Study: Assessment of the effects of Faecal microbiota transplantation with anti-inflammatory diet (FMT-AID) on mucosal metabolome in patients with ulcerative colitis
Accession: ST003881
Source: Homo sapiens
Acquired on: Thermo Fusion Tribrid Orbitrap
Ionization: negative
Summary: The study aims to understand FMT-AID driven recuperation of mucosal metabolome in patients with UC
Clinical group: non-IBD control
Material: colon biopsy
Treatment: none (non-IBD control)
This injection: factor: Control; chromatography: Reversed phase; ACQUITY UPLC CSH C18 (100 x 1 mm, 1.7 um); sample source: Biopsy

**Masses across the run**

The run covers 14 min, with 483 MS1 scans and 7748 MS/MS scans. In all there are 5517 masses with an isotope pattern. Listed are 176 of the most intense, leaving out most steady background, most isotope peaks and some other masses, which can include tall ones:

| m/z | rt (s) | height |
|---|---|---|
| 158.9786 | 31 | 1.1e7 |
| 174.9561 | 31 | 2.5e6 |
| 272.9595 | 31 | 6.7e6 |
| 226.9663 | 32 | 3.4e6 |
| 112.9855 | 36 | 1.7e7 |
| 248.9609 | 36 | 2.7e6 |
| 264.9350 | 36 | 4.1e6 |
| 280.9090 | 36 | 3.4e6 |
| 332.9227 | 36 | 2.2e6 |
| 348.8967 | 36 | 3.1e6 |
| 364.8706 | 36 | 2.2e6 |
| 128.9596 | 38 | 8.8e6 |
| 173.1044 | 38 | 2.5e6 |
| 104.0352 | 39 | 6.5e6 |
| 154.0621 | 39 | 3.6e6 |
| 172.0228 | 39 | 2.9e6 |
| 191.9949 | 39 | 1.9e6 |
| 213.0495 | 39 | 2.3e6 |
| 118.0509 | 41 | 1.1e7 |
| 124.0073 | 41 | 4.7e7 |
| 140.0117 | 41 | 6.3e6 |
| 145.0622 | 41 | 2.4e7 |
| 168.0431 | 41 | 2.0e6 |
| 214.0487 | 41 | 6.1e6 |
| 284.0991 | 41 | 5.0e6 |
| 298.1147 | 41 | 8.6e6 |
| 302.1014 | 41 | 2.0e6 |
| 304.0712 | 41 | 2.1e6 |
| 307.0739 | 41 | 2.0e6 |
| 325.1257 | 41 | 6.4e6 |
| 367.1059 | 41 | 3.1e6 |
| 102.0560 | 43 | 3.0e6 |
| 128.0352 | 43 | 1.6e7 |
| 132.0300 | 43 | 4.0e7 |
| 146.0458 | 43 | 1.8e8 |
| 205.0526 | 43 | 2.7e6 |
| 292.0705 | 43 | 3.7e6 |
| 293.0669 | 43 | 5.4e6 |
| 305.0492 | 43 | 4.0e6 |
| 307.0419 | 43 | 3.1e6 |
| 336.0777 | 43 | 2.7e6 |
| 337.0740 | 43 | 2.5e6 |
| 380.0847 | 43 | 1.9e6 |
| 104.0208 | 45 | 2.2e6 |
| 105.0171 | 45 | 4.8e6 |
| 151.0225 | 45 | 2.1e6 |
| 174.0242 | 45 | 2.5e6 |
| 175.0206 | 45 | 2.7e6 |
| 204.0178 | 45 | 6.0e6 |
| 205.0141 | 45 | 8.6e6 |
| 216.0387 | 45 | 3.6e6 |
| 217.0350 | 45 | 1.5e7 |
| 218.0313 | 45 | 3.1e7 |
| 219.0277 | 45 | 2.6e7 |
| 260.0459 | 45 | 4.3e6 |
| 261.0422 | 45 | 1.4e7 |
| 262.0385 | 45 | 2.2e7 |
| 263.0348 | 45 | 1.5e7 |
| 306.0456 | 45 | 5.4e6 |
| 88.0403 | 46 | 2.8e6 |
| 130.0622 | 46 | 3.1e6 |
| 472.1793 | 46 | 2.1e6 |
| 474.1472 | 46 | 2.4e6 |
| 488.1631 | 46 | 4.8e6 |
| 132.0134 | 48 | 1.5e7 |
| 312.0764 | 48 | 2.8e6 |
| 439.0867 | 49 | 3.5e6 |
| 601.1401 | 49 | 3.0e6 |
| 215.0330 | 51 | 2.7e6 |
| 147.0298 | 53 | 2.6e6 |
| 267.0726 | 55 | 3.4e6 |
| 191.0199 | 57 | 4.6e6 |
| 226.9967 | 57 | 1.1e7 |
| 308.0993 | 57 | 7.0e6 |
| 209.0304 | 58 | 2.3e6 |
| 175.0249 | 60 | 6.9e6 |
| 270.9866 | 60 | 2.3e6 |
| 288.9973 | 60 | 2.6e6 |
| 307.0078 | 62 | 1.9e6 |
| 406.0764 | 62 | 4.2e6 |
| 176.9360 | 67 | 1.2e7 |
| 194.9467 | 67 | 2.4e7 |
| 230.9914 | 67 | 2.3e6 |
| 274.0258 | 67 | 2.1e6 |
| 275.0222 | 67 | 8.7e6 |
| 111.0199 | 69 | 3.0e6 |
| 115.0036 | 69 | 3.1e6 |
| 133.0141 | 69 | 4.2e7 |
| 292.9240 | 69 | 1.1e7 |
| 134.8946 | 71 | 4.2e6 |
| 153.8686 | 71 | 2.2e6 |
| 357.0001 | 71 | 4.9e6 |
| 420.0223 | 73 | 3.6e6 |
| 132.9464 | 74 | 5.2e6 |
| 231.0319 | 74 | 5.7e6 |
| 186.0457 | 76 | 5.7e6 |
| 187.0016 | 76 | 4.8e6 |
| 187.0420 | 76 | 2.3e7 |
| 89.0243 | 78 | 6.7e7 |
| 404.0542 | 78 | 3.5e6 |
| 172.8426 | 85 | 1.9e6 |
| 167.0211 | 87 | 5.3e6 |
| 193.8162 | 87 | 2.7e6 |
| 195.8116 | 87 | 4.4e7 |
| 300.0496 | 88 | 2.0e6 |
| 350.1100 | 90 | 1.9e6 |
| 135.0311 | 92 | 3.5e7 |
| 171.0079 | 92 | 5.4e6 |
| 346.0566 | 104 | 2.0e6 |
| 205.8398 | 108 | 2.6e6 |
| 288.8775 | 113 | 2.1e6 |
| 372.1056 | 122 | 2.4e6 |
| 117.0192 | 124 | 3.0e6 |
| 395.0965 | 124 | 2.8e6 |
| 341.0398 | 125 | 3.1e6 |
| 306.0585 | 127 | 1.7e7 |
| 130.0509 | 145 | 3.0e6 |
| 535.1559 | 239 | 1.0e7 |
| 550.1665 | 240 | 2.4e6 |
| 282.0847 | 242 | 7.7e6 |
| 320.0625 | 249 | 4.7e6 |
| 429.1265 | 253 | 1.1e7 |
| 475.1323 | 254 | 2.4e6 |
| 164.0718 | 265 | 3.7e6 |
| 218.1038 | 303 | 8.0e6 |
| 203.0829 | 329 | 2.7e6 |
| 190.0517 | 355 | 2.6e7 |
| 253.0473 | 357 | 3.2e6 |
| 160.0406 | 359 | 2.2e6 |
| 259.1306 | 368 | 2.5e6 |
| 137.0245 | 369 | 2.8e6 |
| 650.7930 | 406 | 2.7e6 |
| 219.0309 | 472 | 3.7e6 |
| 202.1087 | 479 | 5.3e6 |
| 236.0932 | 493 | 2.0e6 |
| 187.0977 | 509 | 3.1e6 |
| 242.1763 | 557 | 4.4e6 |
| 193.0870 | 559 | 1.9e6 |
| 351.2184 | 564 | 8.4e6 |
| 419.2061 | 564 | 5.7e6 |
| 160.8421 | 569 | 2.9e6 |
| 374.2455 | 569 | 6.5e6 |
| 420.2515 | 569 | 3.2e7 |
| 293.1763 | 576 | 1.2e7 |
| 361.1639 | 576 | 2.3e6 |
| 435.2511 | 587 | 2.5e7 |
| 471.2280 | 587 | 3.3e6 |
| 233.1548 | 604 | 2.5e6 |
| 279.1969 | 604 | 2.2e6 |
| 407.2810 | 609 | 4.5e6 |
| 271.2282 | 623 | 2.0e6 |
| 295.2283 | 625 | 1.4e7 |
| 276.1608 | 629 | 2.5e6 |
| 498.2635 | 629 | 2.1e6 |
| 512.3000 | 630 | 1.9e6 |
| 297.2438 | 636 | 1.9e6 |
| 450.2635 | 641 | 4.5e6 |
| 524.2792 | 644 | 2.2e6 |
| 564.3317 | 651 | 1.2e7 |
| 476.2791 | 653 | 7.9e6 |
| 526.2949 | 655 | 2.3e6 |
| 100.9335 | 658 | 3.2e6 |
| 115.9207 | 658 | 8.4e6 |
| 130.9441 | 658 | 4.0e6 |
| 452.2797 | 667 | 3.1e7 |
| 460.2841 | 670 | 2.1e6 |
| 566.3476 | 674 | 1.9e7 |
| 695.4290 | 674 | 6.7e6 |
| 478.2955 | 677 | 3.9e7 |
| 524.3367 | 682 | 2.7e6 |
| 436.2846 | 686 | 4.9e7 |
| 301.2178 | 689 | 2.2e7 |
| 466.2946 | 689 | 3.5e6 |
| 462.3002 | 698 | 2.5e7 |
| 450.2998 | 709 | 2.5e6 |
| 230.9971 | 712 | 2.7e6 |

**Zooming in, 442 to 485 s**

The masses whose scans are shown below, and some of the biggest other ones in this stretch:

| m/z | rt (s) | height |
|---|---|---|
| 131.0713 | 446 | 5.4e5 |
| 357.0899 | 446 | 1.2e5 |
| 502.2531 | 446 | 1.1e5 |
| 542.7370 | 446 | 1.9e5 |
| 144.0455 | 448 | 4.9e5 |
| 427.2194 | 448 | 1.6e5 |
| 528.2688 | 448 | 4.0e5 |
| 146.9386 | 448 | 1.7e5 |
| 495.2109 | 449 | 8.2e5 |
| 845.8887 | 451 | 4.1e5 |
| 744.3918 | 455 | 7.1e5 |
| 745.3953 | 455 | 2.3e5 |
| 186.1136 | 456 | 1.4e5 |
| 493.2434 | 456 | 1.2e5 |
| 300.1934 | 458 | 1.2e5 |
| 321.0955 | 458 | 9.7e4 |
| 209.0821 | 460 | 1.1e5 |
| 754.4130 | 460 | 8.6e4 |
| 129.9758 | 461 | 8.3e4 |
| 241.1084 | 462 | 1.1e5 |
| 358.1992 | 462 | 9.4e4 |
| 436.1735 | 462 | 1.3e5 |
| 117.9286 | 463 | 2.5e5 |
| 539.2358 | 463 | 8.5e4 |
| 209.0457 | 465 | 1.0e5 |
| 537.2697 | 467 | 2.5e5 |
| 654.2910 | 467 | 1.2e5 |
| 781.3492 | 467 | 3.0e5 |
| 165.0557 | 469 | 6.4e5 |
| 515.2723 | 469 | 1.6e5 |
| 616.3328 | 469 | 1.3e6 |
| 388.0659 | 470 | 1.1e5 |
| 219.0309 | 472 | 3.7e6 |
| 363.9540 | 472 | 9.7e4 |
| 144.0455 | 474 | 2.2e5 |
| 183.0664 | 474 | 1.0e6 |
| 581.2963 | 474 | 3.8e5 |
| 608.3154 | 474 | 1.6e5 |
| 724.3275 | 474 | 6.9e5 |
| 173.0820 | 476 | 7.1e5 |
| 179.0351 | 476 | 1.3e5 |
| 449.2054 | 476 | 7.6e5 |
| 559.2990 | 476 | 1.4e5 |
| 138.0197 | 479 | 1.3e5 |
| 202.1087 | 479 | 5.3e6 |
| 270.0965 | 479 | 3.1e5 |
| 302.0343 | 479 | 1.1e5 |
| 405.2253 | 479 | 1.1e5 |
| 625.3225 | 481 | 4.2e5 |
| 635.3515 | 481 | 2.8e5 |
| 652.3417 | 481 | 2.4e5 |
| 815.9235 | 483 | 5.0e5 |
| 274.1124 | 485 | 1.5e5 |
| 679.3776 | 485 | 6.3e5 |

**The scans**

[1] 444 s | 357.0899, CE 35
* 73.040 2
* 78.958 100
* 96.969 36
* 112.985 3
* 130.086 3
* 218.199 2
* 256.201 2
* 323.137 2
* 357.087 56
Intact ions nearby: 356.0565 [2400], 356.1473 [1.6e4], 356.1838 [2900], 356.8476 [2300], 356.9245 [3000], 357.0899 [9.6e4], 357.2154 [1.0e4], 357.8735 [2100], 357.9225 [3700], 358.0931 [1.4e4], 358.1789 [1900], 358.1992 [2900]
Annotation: [M-H]- of C11H23N2O7PS; a weak lead is Phosphopantetheine, CC(C)(COP(=O)(O)O)C(O)C(=O)NCCC(=O)NCCS or something close to it. Confidence 0.52.
Candidates for C11H23N2O7PS [M-H]-, with the chance of each: Phosphopantetheine, CC(C)(COP(=O)(O)O)C(O)C(=O)NCCC(=O)NCCS, p=0.42; 4'-Phosphopantetheine, CC(C)(COO[PH](=O)O)C(O)C(=O)NCCC(=O)NCCS, p=0.04; not listed, p=0.54
Annotated peaks: m/z 78.958 O3P-; m/z 96.969 H2O4P-; m/z 357.087 C11H22N2O7PS- precursor

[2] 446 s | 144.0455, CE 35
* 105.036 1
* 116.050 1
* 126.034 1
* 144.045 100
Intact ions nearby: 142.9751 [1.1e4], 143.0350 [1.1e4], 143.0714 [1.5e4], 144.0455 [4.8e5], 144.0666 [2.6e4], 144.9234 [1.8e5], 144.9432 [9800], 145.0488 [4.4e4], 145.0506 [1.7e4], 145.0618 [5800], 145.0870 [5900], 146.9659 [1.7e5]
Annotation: Likely formula C9H7NO ([M-H]-, ion C9H6NO-). Confidence 0.97.
Candidates for C9H7NO [M-H]-, with the chance of each: Indole-3-carboxaldehyde, O=Cc1c[nH]c2ccccc12, p=0.27; not listed, p=0.73
Annotated peaks: m/z 116.050 C8H6N- (CO lost); m/z 144.045 C9H6NO- precursor

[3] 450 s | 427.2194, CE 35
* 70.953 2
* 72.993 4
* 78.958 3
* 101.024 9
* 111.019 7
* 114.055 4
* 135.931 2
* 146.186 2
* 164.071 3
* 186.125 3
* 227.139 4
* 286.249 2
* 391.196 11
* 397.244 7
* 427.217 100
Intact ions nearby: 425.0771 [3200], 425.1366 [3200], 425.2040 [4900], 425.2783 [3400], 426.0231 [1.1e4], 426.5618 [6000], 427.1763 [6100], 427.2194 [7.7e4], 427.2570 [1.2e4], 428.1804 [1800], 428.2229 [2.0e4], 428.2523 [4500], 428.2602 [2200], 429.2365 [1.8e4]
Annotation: Losses from the precursor: 2 H2O to 391.196. No formula scored well. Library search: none.

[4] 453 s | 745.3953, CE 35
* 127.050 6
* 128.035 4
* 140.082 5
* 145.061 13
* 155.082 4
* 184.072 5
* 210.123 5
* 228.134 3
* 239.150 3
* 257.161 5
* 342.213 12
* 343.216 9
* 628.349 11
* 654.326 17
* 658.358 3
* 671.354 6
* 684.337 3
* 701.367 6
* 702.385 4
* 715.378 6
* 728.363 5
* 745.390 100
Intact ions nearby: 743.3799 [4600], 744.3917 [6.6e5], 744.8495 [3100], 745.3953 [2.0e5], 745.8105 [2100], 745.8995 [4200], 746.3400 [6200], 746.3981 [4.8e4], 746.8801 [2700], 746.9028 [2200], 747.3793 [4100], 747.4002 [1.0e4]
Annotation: Losses from the precursor: NH3 to 728.363, CH2O to 715.378, HNCO to 702.385, C3H9NO2 to 654.326. No formula scored well. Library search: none.

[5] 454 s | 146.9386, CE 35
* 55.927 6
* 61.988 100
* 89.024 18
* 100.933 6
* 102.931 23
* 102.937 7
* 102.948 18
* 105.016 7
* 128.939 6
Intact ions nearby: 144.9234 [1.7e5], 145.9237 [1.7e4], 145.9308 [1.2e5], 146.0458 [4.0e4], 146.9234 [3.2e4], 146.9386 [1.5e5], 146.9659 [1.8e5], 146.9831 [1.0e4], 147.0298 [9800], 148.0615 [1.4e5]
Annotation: No formula scored well. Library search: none. The spectrum may be mixed.

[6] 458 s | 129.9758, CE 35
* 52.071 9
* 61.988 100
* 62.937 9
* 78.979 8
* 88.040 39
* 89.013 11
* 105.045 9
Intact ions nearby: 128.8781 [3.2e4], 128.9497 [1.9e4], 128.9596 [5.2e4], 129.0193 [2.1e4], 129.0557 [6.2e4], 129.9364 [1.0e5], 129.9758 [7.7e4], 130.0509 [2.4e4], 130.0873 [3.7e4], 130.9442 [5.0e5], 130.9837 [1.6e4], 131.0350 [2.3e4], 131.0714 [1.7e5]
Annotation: No formula scored well. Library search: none. The spectrum may be mixed.

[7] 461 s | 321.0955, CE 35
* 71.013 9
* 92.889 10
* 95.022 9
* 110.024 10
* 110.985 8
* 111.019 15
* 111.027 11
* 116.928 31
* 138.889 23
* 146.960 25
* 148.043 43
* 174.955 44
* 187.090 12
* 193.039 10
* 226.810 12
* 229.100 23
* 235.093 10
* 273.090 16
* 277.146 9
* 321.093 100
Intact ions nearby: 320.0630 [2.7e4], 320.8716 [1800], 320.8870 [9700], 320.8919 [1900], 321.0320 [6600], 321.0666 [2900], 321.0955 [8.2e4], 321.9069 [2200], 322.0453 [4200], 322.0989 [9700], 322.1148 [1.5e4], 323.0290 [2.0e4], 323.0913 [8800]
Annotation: Tentative composition C12H21N2O4S2-.

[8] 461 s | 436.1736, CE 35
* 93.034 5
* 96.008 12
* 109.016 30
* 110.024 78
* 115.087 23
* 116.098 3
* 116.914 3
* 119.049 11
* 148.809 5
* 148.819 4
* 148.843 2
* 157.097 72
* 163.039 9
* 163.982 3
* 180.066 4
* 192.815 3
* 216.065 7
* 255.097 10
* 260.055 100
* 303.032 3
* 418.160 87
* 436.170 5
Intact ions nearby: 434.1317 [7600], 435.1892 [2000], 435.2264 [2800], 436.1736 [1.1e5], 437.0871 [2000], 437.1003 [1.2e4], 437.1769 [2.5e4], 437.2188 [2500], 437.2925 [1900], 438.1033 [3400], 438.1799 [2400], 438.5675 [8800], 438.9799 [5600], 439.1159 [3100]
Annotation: Likely formula C20H27N3O8 ([M-H]-, ion C20H26N3O8-). Confidence 1.00. Likely class: Polypeptides.
Candidates for C20H27N3O8 [M-H]-, with the chance of each: CC(=O)NC(C(=O)NC(CC(=O)O)C(=O)NC(Cc1ccc(O)cc1)C(=O)O)C(C)C (in silico), p=0.22; not listed, p=0.78
Annotated peaks: m/z 93.034 C6H5O-; m/z 96.008 C4H2NO2-; m/z 109.016 C5H3NO2-•; m/z 110.024 C5H4NO2-; m/z 115.087 C5H11N2O-; m/z 119.049 C8H7O-; m/z 157.097 C7H13N2O2-; m/z 163.039 C9H7O3-; m/z 180.066 C9H10NO3-; m/z 216.065 C12H10NO3-; m/z 255.097 C11H15N2O5-; m/z 260.055 C13H10NO5-; m/z 418.160 C20H24N3O7- (H2O lost); m/z 436.170 C20H26N3O8- precursor

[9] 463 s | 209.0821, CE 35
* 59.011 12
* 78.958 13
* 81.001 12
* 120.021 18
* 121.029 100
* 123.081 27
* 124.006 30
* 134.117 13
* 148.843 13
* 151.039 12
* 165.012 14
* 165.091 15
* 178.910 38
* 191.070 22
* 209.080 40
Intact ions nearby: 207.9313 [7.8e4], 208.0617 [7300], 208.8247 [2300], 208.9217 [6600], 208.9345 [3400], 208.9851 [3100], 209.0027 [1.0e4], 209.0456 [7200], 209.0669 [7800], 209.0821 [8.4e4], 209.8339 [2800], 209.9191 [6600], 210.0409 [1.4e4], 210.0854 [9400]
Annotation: Likely formula C11H14O4 ([M-H]-, ion C11H13O4-). Confidence 0.74.
Annotated peaks: m/z 120.021 C7H4O2-•; m/z 121.029 C7H5O2- (C4H8O2 lost); m/z 123.081 C8H11O- (C3H2O3 lost); m/z 151.039 C8H7O3- (C3H6O lost); m/z 165.091 C10H13O2- (CO2 lost); m/z 191.070 C11H11O3- (H2O lost); m/z 209.080 C11H13O4- precursor

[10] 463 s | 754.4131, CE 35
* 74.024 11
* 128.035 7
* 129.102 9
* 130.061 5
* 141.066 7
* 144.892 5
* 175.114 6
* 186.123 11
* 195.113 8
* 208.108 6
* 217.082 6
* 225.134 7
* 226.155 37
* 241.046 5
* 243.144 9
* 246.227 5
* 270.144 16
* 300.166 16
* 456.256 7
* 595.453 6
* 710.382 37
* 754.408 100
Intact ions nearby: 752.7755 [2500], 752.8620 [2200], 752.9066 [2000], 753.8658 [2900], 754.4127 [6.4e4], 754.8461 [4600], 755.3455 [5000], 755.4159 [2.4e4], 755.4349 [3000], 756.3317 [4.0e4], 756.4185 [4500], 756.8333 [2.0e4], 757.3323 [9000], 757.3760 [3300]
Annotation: No formula scored well. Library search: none.

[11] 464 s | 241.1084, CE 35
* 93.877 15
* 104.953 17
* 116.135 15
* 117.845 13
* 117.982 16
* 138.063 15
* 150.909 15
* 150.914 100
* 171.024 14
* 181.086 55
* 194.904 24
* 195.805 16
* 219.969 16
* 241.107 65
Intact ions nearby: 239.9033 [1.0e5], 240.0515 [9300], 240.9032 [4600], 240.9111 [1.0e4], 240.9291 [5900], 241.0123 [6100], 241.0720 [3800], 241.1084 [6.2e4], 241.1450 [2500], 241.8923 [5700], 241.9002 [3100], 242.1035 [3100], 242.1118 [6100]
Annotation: Ion formula C12H17O5-; adduct and structure open. A better scan would help confirm this. Some main peaks are unassigned, so the spectrum may be mixed.

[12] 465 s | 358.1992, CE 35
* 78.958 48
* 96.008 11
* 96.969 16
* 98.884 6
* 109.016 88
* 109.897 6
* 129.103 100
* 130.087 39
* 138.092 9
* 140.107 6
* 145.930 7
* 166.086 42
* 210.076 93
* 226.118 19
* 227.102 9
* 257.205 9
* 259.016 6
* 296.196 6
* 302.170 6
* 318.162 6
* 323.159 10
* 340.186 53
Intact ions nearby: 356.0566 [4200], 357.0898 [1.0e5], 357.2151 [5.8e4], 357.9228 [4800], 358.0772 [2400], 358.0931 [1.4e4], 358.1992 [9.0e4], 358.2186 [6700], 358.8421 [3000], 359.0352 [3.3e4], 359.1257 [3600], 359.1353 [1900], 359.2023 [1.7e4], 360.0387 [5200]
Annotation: Likely formula C16H29N3O6 ([M-H]-, ion C16H28N3O6-). Confidence 0.97.
Annotated peaks: m/z 96.008 C4H2NO2-; m/z 109.016 C5H3NO2-•; m/z 129.103 C6H13N2O-; m/z 130.087 C6H12NO2-; m/z 138.092 C8H12NO-; m/z 140.107 C8H14NO-; m/z 166.086 C9H12NO2-; m/z 210.076 C10H12NO4-; m/z 226.118 C10H16N3O3-; m/z 227.102 C10H15N2O4-; m/z 296.196 C15H26N3O3- (CH2O3 lost); m/z 302.170 C13H24N3O5- (C3H4O lost); m/z 323.159 C16H23N2O5- (H2O + NH3 lost); m/z 340.186 C16H26N3O5- (H2O lost)

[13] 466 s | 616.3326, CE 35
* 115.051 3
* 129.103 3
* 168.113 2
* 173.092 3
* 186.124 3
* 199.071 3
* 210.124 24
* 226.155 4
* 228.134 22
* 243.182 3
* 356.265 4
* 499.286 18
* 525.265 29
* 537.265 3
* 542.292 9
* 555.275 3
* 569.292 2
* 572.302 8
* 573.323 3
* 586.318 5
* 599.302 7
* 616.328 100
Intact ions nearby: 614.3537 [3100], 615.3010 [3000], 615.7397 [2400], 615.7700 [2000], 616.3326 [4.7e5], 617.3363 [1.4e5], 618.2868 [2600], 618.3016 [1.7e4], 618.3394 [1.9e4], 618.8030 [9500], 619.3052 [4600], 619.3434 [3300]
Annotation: Likely formula C26H47N7O10 ([M-H]-, ion C26H46N7O10-). Confidence 0.99. Likely class: Carboxylic acids and derivatives.
Annotated peaks: m/z 115.051 C4H7N2O2-; m/z 129.103 C6H13N2O-; m/z 168.113 C8H14N3O-; m/z 173.092 C7H13N2O3-; m/z 186.124 C8H16N3O2-; m/z 199.071 C8H11N2O4-; m/z 210.124 C10H16N3O2-; m/z 226.155 C11H20N3O2-; m/z 228.134 C10H18N3O3-; m/z 243.182 C11H23N4O2-; m/z 356.265 C17H34N5O3-; m/z 499.286 C22H39N6O7-; m/z 525.265 C23H37N6O8- (C3H9NO2 lost); m/z 537.265 C24H37N6O8-; m/z 542.292 C23H40N7O8- (C3H6O2 lost); m/z 555.275 C24H39N6O9- (C2H7NO lost); m/z 569.292 C25H41N6O9- (CH5NO lost); m/z 572.302 C24H42N7O9- (C2H4O lost); m/z 573.323 C25H45N6O9- (HNCO lost); m/z 586.318 C25H44N7O9- (CH2O lost); m/z 599.302 C26H43N6O10- (NH3 lost); m/z 616.328 C26H46N7O10- precursor

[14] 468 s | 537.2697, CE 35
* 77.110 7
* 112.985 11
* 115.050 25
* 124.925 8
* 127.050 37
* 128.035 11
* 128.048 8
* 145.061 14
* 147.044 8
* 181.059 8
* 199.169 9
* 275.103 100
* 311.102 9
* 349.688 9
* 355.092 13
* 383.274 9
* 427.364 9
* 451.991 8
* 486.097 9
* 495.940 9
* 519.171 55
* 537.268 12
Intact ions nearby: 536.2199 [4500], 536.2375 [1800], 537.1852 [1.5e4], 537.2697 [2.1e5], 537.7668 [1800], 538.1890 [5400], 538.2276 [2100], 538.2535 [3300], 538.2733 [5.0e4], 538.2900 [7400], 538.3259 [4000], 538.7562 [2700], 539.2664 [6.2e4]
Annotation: No formula scored well. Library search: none.

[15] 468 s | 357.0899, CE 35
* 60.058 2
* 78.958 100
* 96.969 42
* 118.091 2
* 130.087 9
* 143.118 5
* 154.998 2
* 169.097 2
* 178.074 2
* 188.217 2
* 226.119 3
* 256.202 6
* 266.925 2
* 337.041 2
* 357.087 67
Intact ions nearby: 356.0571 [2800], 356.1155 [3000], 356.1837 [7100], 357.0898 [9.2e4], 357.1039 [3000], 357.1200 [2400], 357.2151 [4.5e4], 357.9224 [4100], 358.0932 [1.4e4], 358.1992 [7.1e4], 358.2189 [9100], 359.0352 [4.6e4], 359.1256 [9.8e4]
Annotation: [M-H]- of C11H23N2O7PS, probably Phosphopantetheine, CC(C)(COP(=O)(O)O)C(O)C(=O)NCCC(=O)NCCS. Confidence 0.76. Likely class: Organic phosphoric acids and derivatives.
Candidates for C11H23N2O7PS [M-H]-, with the chance of each: Phosphopantetheine, CC(C)(COP(=O)(O)O)C(O)C(=O)NCCC(=O)NCCS, p=0.76; not listed, p=0.24
Annotated peaks: m/z 78.958 O3P- metaphosphate; m/z 96.969 H2O4P- dihydrogen phosphate; m/z 130.087 C6H12NO2-; m/z 143.118 C7H15N2O-; m/z 357.087 C11H22N2O7PS- precursor

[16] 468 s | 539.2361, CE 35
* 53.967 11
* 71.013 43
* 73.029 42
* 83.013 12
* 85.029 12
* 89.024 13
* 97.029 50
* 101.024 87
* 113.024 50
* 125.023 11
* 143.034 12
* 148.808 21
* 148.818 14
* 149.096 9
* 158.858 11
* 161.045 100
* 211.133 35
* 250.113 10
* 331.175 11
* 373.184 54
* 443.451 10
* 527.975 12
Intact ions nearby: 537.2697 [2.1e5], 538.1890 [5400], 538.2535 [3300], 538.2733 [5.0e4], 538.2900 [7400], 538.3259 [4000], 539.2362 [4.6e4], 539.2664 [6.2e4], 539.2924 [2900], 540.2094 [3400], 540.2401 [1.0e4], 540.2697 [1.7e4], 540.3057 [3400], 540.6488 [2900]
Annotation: Tentative composition C23H39O14-. Confidence 0.71. The spectrum may be mixed.
Annotated peaks: m/z 71.013 C3H3O2-; m/z 73.029 C3H5O2-; m/z 83.013 C4H3O2-; m/z 85.029 C4H5O2-; m/z 89.024 C3H5O3-; m/z 97.029 C5H5O2-; m/z 101.024 C4H5O3-; m/z 113.024 C5H5O3-; m/z 125.023 C6H5O3-; m/z 143.034 C6H7O4-; m/z 149.096 C10H13O-; m/z 161.045 C6H9O5-; m/z 211.133 C12H19O3-; m/z 331.175 C16H27O7-; m/z 373.184 C18H29O8-

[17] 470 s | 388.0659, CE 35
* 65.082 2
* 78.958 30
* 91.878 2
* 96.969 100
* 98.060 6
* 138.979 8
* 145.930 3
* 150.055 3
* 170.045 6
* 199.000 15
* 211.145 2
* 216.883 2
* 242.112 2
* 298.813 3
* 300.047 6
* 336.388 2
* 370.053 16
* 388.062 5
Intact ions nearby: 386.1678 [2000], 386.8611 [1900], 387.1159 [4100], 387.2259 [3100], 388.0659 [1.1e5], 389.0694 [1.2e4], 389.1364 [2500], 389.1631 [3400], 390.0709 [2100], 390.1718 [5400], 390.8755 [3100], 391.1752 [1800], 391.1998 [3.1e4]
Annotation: [M-H]- of C11H20NO12P; best candidate, uncertain: 5-N-Acetyl-9-O-phospho-neuraminic acid, CC(=O)NC1C(O)CC(O)(C(=O)O)OC1C(O)C(O)COP(=O)(O)O. Confidence 0.69. Likely class: Organooxygen compounds.
Candidates for C11H20NO12P [M-H]-, with the chance of each: 5-N-Acetyl-9-O-phospho-neuraminic acid, CC(=O)NC1C(O)CC(O)(C(=O)O)OC1C(O)C(O)COP(=O)(O)O, p=0.69; CC(=O)NC(C(O)CC(=O)C(=O)O)C(O)C(O)C(O)COP(=O)(O)O, p=0.14; not listed, p=0.17
Annotated peaks: m/z 78.958 O3P-; m/z 96.969 H2O4P-; m/z 98.060 C5H8NO-; m/z 138.979 C2H4O5P-; m/z 170.045 C7H8NO4-; m/z 199.000 C4H8O7P-; m/z 300.047 C8H15NO9P- (C3H4O3 lost); m/z 370.053 C11H17NO11P- (H2O lost); m/z 388.062 C11H19NO12P- precursor

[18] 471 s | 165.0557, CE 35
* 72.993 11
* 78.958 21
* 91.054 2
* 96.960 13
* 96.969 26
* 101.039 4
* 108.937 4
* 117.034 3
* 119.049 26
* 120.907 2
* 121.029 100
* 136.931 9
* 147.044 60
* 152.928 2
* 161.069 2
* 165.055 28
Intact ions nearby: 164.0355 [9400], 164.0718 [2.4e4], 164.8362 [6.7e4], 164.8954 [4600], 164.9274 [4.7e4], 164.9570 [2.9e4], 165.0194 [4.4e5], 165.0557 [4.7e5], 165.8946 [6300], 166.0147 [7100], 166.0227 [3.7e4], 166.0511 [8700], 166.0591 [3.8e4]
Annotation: Ion formula C9H9O3-; adduct and structure open. Confidence 1.00. Likely class: Phenylpropanoic acids.
Annotated peaks: m/z 72.993 C2HO3- (C7H8 lost); m/z 119.049 C8H7O- (CH2O2 lost); m/z 121.029 C7H5O2- (C2H4O lost); m/z 147.044 C9H7O2- (H2O lost); m/z 165.055 C9H9O3- precursor

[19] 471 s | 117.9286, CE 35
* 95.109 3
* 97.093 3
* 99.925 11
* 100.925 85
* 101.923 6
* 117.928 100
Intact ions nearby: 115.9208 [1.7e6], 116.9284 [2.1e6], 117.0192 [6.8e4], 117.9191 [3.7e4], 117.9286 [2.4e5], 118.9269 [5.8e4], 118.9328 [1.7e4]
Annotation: Reads as inorganic or metal-containing ion. A better scan would help confirm this. Confidence 0.78.

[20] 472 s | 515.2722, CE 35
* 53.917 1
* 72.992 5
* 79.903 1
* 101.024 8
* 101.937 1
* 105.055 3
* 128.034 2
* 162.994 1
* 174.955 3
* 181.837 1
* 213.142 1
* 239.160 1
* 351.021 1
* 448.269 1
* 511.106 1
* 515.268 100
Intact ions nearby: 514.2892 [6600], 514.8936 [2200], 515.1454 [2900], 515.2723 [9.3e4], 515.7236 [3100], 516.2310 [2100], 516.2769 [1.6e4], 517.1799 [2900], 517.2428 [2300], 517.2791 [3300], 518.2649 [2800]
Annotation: No formula scored well. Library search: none.

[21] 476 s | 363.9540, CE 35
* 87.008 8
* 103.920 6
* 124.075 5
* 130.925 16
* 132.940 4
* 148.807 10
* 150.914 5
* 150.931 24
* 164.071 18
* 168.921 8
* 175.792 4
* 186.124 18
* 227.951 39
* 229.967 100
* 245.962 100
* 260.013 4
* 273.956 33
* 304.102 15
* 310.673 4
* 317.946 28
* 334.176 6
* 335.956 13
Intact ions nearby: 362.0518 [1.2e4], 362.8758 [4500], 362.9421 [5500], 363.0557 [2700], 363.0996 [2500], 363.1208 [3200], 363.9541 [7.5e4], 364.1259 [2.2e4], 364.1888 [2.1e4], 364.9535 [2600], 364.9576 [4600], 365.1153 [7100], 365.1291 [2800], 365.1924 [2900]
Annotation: Reads as inorganic or metal-containing ion. Confidence 0.65.

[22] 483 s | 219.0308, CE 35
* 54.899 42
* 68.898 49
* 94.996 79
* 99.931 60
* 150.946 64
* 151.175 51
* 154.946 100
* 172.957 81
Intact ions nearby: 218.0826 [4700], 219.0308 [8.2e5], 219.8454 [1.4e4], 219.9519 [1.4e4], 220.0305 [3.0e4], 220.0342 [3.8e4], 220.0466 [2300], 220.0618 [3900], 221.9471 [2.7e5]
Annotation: Reads as inorganic or metal-containing ion. Confidence 0.65.

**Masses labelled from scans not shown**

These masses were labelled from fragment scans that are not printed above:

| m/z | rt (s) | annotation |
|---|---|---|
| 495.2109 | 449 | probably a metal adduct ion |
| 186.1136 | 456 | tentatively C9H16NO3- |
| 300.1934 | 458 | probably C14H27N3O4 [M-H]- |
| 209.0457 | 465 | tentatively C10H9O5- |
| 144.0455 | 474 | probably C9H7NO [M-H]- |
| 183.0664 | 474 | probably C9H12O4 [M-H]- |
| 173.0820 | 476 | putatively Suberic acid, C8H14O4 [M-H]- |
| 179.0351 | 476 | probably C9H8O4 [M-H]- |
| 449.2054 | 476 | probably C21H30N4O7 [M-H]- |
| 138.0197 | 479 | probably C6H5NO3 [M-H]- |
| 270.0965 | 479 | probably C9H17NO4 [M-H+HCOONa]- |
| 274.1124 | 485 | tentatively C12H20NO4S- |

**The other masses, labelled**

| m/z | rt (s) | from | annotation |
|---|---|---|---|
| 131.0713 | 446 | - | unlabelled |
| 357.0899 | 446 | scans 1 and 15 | likely Phosphopantetheine, C11H23N2O7PS [M-H]- |
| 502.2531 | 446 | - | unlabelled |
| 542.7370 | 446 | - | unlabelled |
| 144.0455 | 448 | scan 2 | probably C9H7NO [M-H]- |
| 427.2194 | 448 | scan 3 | unlabelled |
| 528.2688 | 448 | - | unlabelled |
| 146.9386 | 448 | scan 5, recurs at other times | unlabelled (perhaps background, or a peak's tail) |
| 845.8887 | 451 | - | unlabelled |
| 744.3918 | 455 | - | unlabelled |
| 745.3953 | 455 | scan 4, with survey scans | probably an isotope peak of 744.3918 |
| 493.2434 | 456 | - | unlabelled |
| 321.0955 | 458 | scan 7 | tentatively C12H21N2O4S2- |
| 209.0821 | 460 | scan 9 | probably C11H14O4 [M-H]- |
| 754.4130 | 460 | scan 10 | unlabelled |
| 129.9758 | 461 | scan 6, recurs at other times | unlabelled (perhaps background, or a peak's tail) |
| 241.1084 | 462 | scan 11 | probably C12H17O5- (the spectrum may be mixed) |
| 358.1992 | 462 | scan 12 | probably C16H29N3O6 [M-H]- |
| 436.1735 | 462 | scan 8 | probably C20H27N3O8 [M-H]- |
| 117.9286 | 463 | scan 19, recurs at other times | probably an inorganic or metal-containing ion (perhaps background, or a peak's tail) |
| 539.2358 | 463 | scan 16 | tentatively C23H39O14- (the spectrum may be mixed) |
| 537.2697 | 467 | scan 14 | unlabelled |
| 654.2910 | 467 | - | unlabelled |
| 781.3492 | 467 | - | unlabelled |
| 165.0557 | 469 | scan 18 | C9H9O3- |
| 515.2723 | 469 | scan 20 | unlabelled |
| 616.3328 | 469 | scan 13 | probably C26H47N7O10 [M-H]- |
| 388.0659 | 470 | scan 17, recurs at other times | tentatively 5-N-Acetyl-9-O-phospho-neuraminic acid, C11H20NO12P [M-H]- (perhaps background, or a peak's tail) |
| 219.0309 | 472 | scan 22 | probably an inorganic or metal-containing ion |
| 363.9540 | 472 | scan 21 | probably an inorganic or metal-containing ion |
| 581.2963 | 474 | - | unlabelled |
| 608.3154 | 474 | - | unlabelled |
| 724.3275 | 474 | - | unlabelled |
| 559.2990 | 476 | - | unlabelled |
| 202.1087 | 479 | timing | probably [M-H]- of the molecule that gives 270.0965 (C9H17NO4) |
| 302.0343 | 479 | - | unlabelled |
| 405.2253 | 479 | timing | probably [2M-H]- of the molecule that gives 270.0965 (C9H17NO4) |
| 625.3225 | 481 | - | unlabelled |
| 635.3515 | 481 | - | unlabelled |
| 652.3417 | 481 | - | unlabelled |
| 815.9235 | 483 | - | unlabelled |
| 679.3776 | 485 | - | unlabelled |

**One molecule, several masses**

- At 479 s, 3 masses probably come from one molecule, C9H17NO4: 270.0965 [M-H+HCOONa]-, 202.1087 [M-H]- and 405.2253 [2M-H]-.